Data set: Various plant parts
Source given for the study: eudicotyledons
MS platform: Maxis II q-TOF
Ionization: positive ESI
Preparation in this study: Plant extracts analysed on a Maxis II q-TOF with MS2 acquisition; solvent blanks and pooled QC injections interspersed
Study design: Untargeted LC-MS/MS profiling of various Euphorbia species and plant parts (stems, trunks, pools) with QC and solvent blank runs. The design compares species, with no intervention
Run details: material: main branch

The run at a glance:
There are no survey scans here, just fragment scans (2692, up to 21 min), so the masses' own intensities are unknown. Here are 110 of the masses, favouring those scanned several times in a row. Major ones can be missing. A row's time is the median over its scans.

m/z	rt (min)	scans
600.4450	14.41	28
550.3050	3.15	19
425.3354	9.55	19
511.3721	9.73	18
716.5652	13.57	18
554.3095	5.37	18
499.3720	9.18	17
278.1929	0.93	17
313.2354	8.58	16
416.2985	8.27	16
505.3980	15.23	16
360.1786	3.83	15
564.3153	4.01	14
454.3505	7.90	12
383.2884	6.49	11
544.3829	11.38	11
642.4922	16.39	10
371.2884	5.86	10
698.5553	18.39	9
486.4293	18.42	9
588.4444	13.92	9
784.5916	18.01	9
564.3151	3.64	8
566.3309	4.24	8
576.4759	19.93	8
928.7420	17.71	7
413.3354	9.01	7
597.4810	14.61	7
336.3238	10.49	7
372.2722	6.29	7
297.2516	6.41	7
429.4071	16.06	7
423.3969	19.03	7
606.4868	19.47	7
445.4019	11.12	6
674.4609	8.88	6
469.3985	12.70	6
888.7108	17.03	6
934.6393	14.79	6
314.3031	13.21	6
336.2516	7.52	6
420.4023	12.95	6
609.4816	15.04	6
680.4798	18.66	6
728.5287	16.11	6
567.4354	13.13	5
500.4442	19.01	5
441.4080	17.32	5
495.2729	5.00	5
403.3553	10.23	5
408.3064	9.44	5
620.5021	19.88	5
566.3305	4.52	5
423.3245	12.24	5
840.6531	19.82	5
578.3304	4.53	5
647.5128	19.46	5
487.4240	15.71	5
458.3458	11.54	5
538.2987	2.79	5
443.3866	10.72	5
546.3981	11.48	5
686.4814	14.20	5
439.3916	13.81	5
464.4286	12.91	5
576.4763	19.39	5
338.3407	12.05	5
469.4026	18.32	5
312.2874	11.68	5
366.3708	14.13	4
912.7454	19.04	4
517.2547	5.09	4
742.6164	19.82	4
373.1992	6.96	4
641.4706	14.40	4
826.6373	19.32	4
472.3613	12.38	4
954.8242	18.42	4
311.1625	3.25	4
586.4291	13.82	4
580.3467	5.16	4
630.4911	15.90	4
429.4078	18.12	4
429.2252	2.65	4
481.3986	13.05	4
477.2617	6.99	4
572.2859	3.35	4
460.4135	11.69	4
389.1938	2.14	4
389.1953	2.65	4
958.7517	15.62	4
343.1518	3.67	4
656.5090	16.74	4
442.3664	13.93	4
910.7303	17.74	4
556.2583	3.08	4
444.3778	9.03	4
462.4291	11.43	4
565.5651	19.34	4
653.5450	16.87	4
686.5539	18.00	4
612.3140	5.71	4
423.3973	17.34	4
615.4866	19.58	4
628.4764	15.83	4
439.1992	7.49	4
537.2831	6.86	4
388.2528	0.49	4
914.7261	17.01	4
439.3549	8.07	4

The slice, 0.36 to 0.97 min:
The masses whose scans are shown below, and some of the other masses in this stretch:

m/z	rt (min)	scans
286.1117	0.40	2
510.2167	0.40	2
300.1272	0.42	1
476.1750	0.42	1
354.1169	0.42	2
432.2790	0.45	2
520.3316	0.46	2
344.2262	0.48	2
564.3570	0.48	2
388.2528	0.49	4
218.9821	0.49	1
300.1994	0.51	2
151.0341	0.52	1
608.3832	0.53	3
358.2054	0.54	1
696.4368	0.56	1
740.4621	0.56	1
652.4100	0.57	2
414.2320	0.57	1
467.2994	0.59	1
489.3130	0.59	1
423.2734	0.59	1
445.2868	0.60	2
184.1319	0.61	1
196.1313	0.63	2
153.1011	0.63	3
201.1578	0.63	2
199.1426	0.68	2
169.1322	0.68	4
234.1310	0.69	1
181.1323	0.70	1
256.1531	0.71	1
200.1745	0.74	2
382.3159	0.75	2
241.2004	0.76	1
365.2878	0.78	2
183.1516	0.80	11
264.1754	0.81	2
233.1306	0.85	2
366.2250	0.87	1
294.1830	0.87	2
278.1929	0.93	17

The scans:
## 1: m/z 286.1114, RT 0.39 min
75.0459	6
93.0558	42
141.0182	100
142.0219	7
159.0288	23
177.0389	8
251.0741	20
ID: Likely formula C9H16O9 ([M+NH4]+, ion C9H20NO9+).
Peaks: 93.0558: C3H9O3+ | 141.0182: C6H5O4+ | 159.0288: C6H7O5+ | 177.0389: C6H9O6+ | 251.0741: C9H15O8+

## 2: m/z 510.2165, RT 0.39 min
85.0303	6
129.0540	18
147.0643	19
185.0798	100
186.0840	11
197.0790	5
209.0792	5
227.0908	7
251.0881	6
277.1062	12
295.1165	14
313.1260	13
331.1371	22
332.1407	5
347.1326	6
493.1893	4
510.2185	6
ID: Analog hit: Kelampayoside A | COc1cc(OC2OC(COC3OCC(O)(CO)C3O)C(O)C(O)C2O)cc(OC)c1OC | [M+NH4]+ | delta +14.0157 | +CH2. Likely C21H32O13, observed as [M+NH4]+. The scaffold is a hypothesis.
Peaks: 129.0540: C6H9O3+ | 147.0643: C6H11O4+ | 185.0798: C9H13O4+ | 197.0790: C10H13O4+ | 209.0792: C11H13O4+ | 227.0908: C11H15O5+ | 251.0881: C13H15O5+ | 277.1062: C15H17O5+ | 313.1260: C15H21O7+ | 331.1371: C15H23O8+ | 347.1326: C15H23O9+ | 510.2185: C21H36NO13+ (precursor)

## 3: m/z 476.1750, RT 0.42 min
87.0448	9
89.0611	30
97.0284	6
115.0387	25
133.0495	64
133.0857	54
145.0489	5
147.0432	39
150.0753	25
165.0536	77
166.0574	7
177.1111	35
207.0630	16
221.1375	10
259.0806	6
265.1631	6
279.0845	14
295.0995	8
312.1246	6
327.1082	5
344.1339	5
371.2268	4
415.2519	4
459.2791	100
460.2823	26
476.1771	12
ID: Best ion formula, uncertain: C20H30NO12+.
Peaks: 87.0448: C4H7O2+ | 89.0611: C4H9O2+ | 97.0284: C5H5O2+ | 115.0387: C5H7O3+ | 133.0495: C5H9O4+ | 133.0857: C6H13O3+ | 145.0489: C6H9O4+ | 147.0432: C9H7O2+ | 150.0753: C5H12NO4+ | 165.0536: C9H9O3+ | 177.1111: C8H17O4+ | 207.0630: C11H11O4+ | 221.1375: C10H21O5+ | 259.0806: C11H15O7+ | 265.1631: C12H25O6+ | 279.0845: C14H15O6+ | 295.0995: C11H19O9+ | 327.1082: C15H19O8+ | 344.1339: C15H22NO8+ | 476.1771: C20H30NO12+ (precursor)

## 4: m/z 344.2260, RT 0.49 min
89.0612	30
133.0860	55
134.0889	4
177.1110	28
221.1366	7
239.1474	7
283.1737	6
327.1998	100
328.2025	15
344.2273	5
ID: [M+NH4]+ of C14H30O8: heptaethylene glycol, OCCOCCOCCOCCOCCOCCOCCO. Class: Organooxygen compounds.
Candidates for C14H30O8 [M+NH4]+, with the chance of each: heptaethylene glycol, OCCOCCOCCOCCOCCOCCOCCO (97%) | none of these (3%)
Peaks: 89.0612: C4H9O2+ (piece *CCOCCO) | 133.0860: C6H13O3+ (piece *CCOCCOCCO) | 177.1110: C8H17O4+ (piece *CCOCCOCCOCCO) | 239.1474: C10H23O6+ (piece *OCCOCCOCCOCCOCCO) | 283.1737: C12H27O7+ (piece *OCCOCCOCCOCCOCCOCCO) | 327.1998: C14H31O8+ | 344.2273: C14H34NO8+ (precursor)

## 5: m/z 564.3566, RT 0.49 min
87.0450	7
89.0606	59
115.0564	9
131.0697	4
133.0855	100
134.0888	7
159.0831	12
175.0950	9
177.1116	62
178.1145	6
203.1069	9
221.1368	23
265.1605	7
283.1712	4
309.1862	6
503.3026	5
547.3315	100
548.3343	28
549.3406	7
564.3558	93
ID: Tentative: dodecaethylene glycol (C24H50O13, [M+NH4]+), OCCOCCOCCOCCOCCOCCOCCOCCOCCOCCOCCOCCO, or a close isomer. Belongs to Organic oxygen compounds / Organooxygen compounds.
Peaks: 87.0450: C4H7O2+ | 89.0606: C4H9O2+ | 131.0697: C6H11O3+ | 133.0855: C6H13O3+ | 175.0950: C8H15O4+ | 177.1116: C8H17O4+ | 221.1368: C10H21O5+ | 265.1605: C19H21O+ | 503.3026: C22H47O12+ | 547.3315: C24H51O13+ | 564.3558: C24H54NO13+ (precursor)

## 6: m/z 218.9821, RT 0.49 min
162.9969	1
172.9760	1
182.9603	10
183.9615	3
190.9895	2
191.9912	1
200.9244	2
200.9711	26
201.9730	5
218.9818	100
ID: Reads as inorganic or metal-containing ion.

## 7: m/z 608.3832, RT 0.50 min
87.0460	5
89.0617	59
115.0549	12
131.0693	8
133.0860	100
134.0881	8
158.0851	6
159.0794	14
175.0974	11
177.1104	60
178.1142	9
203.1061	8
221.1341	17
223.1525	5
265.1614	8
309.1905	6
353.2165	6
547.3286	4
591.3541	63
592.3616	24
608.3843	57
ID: C26H54O14, [M+NH4]+: HO-PEG13-OH or an isomer (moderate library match). C(COCCOCCOCCOCCOCCOCCOCCOCCOCCO)OCCOCCOCCO.
Peaks: 133.0860: C6H13O3+ | 177.1104: C8H17O4+ | 221.1341: C17H17+ | 223.1525: C10H23O5+ | 309.1905: C14H29O7+ | 591.3541: C26H55O14+ | 608.3843: C26H58NO14+ (precursor)

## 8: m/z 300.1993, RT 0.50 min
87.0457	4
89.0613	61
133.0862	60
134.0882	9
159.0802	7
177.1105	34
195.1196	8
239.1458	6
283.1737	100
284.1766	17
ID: [M+NH4]+ of C12H26O7: Hexaethylene glycol, OCCOCCOCCOCCOCCOCCO. Class: Organooxygen compounds.
Candidates for C12H26O7 [M+NH4]+, with the chance of each: Hexaethylene glycol, OCCOCCOCCOCCOCCOCCO (92%) | none of these (8%)
Peaks: 87.0457: C4H7O2+ | 89.0613: C4H9O2+ (piece *CCOCCO) | 133.0862: C6H13O3+ (piece *CCOCCOCCO) | 159.0802: C11H11O+ | 239.1458: C10H23O6+ (piece *OCCOCCOCCOCCOCCO) | 283.1737: C12H27O7+

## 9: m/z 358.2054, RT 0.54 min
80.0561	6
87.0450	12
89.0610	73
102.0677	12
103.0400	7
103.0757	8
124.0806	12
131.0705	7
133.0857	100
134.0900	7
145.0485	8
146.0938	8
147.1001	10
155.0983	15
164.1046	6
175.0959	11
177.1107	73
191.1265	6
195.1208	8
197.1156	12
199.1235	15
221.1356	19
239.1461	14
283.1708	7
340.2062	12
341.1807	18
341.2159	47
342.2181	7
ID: Tentative formulas, best first: C14H32NO9+, score 0.23. Mass differences fit NH3 to 341.1807. By mass alone: 89.0610 C4H9O2+, 87.0450 C4H7O2+.

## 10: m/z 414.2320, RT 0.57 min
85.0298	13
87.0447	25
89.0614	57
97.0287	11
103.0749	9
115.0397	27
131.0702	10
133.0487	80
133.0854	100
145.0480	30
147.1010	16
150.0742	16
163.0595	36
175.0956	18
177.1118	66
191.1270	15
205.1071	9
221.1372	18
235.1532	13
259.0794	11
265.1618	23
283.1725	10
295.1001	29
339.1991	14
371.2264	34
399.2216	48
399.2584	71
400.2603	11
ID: Mass differences fit HNCO to 371.2264, C2H5NO2 to 339.1991. By mass alone: 89.0614 C4H9O2+, 87.0447 C4H7O2+, 85.0298 C4H5O2+.

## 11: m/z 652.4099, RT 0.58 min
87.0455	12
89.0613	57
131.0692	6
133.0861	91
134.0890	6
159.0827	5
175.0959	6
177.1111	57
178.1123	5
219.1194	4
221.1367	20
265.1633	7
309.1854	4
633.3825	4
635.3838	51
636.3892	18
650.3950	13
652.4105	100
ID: Formula C28H58O15, ion [M+NH4]+. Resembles HO-PEG14-OH (OCCOCCOCCOCCOCCOCCOCCOCCOCCOCCOCCOCCOCCOCCO) but not peak for peak; possibly an isomer.
Peaks: 87.0455: C4H7O2+ | 89.0613: C4H9O2+ | 131.0692: C6H11O3+ | 133.0861: C6H13O3+ | 175.0959: C8H15O4+ | 177.1111: C8H17O4+ | 221.1367: C10H21O5+ | 652.4105: C28H62NO15+ (precursor)

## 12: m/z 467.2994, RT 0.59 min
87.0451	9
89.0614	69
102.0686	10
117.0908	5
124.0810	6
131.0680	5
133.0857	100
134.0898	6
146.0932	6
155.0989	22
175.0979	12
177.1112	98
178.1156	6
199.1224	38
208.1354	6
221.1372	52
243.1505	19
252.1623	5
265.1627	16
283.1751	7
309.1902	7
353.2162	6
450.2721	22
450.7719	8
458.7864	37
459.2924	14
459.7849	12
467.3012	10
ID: Mass differences fit NH3 to 450.2721. By mass alone: 89.0614 C4H9O2+, 87.0451 C4H7O2+.

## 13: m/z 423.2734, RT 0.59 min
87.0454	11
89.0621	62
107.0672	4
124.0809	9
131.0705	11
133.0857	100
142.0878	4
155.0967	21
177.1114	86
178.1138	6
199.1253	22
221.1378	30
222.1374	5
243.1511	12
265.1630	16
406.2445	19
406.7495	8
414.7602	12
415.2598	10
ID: Mass differences fit NH3 to 406.2445. By mass alone: 87.0454 C4H7O2+.

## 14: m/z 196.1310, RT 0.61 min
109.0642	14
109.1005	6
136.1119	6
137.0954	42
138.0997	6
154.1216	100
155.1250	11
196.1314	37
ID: Ion formula C11H18NO2+; adduct and structure open.
Peaks: 109.0642: C7H9O+ | 109.1005: C8H13+ | 136.1119: C9H14N+ | 137.0954: C9H13O+ | 154.1216: C9H16NO+ | 196.1314: C11H18NO2+ (precursor)

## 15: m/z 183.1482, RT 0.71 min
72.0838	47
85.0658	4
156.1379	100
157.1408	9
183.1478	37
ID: Likely formula C10H18N2O ([M+H]+, ion C10H19N2O+).
Candidates, with the chance of each: N-(1-cyano-2-methylpropyl)-3-methylbutanamide, CC(C)CC(=O)NC(C#N)C(C)C as [M+H]+ (8%) | Valrocemide, CCCC(CCC)C(=O)NCC(N)=O as [M+H-H2O]+ (4%) | N-(1-cyano-2-methylpropyl)-2,2-dimethylpropanamide, CC(C)C(C#N)NC(=O)C(C)(C)C as [M+H]+ (4%) | none of these (84%)
Peaks: 85.0658: C5H9O+ | 156.1379: C9H18NO+ | 183.1478: C10H19N2O+ (precursor)

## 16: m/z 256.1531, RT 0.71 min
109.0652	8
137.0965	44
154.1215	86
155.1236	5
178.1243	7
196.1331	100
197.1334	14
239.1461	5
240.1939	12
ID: Ion formula C13H22NO4+; adduct and structure open.
Peaks: 109.0652: C7H9O+ | 137.0965: C9H13O+ | 154.1215: C9H16NO+ | 178.1243: C11H16NO+ | 196.1331: C11H18NO2+

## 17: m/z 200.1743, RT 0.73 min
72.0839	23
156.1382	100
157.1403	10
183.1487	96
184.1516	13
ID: Ion formula C10H22N3O+; adduct and structure open.
Candidates for C10H18N2O [M+NH4]+, with the chance of each: N-(1-cyano-2-methylpropyl)-2,2-dimethylpropanamide, CC(C)C(C#N)NC(=O)C(C)(C)C (16%) | N-(2-cyanobutan-2-yl)-2,2-dimethylpropanamide, CCC(C)(C#N)NC(=O)C(C)(C)C (10%) | N-(1-cyanobutyl)-2,2-dimethylpropanamide, CCCC(C#N)NC(=O)C(C)(C)C (6%) | N-(1-cyano-2-methylpropyl)-3-methylbutanamide, CC(C)CC(=O)NC(C#N)C(C)C (5%) | none of these (63%)
Peaks: 156.1382: C9H18NO+ | 183.1487: C10H19N2O+

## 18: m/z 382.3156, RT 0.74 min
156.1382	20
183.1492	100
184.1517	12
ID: Best ion formula, uncertain: C20H40N5O2+. This ion alone may not settle the call.
Peaks: 156.1382: C9H18NO+ | 183.1492: C10H19N2O+

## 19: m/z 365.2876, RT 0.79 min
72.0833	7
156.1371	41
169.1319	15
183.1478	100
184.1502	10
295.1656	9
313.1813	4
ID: Ion formula C20H37N4O2+; adduct and structure open.
Peaks: 156.1371: C9H18NO+ | 169.1319: C9H17N2O+ | 183.1478: C10H19N2O+

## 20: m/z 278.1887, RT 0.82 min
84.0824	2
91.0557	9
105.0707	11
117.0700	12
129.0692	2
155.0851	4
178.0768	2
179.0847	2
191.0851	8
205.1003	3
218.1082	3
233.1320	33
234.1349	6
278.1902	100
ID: Putatively Amitriptyline (C20H23N, [M+H]+): CN(C)CCC=C1c2ccccc2CCc2ccccc21. (Benzenoids / Dibenzocycloheptenes).
Peaks: 84.0824: C5H10N+ | 91.0557: C7H7+ benzyl/tropylium | 105.0707: C8H9+ | 117.0700: C9H9+ | 129.0692: C10H9+ | 155.0851: C12H11+ | 179.0847: C14H11+ | 191.0851: C15H11+ | 205.1003: C16H13+ (piece *C=C1c2ccccc2CCc2ccccc21) | 233.1320: C18H17+ | 278.1902: C20H24N+ (precursor)

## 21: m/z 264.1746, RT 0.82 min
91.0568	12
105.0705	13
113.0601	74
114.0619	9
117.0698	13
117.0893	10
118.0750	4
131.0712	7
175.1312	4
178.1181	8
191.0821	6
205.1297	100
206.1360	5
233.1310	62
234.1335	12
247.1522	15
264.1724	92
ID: Ion formula C19H22N+; adduct and structure open. Some main peaks are unassigned, so the spectrum may be mixed.

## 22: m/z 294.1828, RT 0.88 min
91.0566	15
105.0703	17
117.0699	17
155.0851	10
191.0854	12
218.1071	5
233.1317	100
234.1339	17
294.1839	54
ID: Ion formula C20H24NO+; adduct and structure open. Class: Dibenzocycloheptenes.
Peaks: 105.0703: C8H9+ | 117.0699: C9H9+ | 155.0851: C12H11+ | 191.0854: C15H11+ | 233.1317: C18H17+ | 294.1839: C20H24NO+ (precursor)

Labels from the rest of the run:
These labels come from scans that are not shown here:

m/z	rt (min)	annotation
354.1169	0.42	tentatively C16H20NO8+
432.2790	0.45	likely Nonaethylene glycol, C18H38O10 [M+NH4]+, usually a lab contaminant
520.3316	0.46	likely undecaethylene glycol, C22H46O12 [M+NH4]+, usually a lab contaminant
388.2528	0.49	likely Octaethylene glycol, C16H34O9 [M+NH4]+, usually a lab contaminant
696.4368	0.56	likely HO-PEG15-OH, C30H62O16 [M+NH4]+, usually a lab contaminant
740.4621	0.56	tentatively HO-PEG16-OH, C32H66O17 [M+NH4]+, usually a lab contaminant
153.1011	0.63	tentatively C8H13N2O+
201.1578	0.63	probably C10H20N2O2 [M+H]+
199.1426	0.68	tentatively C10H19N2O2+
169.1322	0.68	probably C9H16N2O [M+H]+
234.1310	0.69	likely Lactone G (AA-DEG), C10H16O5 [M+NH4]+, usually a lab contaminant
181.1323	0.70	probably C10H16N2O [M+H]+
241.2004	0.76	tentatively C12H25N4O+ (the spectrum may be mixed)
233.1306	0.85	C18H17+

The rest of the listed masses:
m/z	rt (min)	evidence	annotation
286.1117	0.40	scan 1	probably C9H16O9 [M+NH4]+
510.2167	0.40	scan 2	probably C21H32O13 [M+NH4]+
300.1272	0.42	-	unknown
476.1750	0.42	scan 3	tentatively C20H30NO12+
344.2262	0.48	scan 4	heptaethylene glycol, C14H30O8 [M+NH4]+, usually a lab contaminant
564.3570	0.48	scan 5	tentatively dodecaethylene glycol or an isomer, C24H50O13 [M+NH4]+, usually a lab contaminant
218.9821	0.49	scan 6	probably an inorganic or metal-containing ion
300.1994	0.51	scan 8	Hexaethylene glycol, C12H26O7 [M+NH4]+, usually a lab contaminant
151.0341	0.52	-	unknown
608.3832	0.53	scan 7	tentatively HO-PEG13-OH or an isomer, C26H54O14 [M+NH4]+, usually a lab contaminant
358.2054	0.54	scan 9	unknown
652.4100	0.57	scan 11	tentatively HO-PEG14-OH or an isomer, C28H58O15 [M+NH4]+, usually a lab contaminant
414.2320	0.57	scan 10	unknown
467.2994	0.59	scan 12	unknown
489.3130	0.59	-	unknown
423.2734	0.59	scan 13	unknown
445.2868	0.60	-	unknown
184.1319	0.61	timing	probably [M+H-NH3]+ of the molecule that gives 201.1578 (C10H20N2O2)
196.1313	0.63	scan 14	C11H18NO2+
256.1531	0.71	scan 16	C13H22NO4+
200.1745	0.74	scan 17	C10H22N3O+
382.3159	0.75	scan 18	tentatively C20H40N5O2+
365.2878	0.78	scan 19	C20H37N4O2+
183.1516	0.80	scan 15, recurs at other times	probably C10H18N2O [M+H]+ (perhaps background, or a peak's tail)
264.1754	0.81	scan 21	probably C19H22N+ (the spectrum may be mixed)
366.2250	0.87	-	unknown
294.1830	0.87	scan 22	C20H24NO+
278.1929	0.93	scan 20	putatively Amitriptyline, C20H23N [M+H]+

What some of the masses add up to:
- At 0.63 min, 2 masses probably come from one molecule, C10H20N2O2: 201.1578 [M+H]+ and 184.1319 [M+H-NH3]+.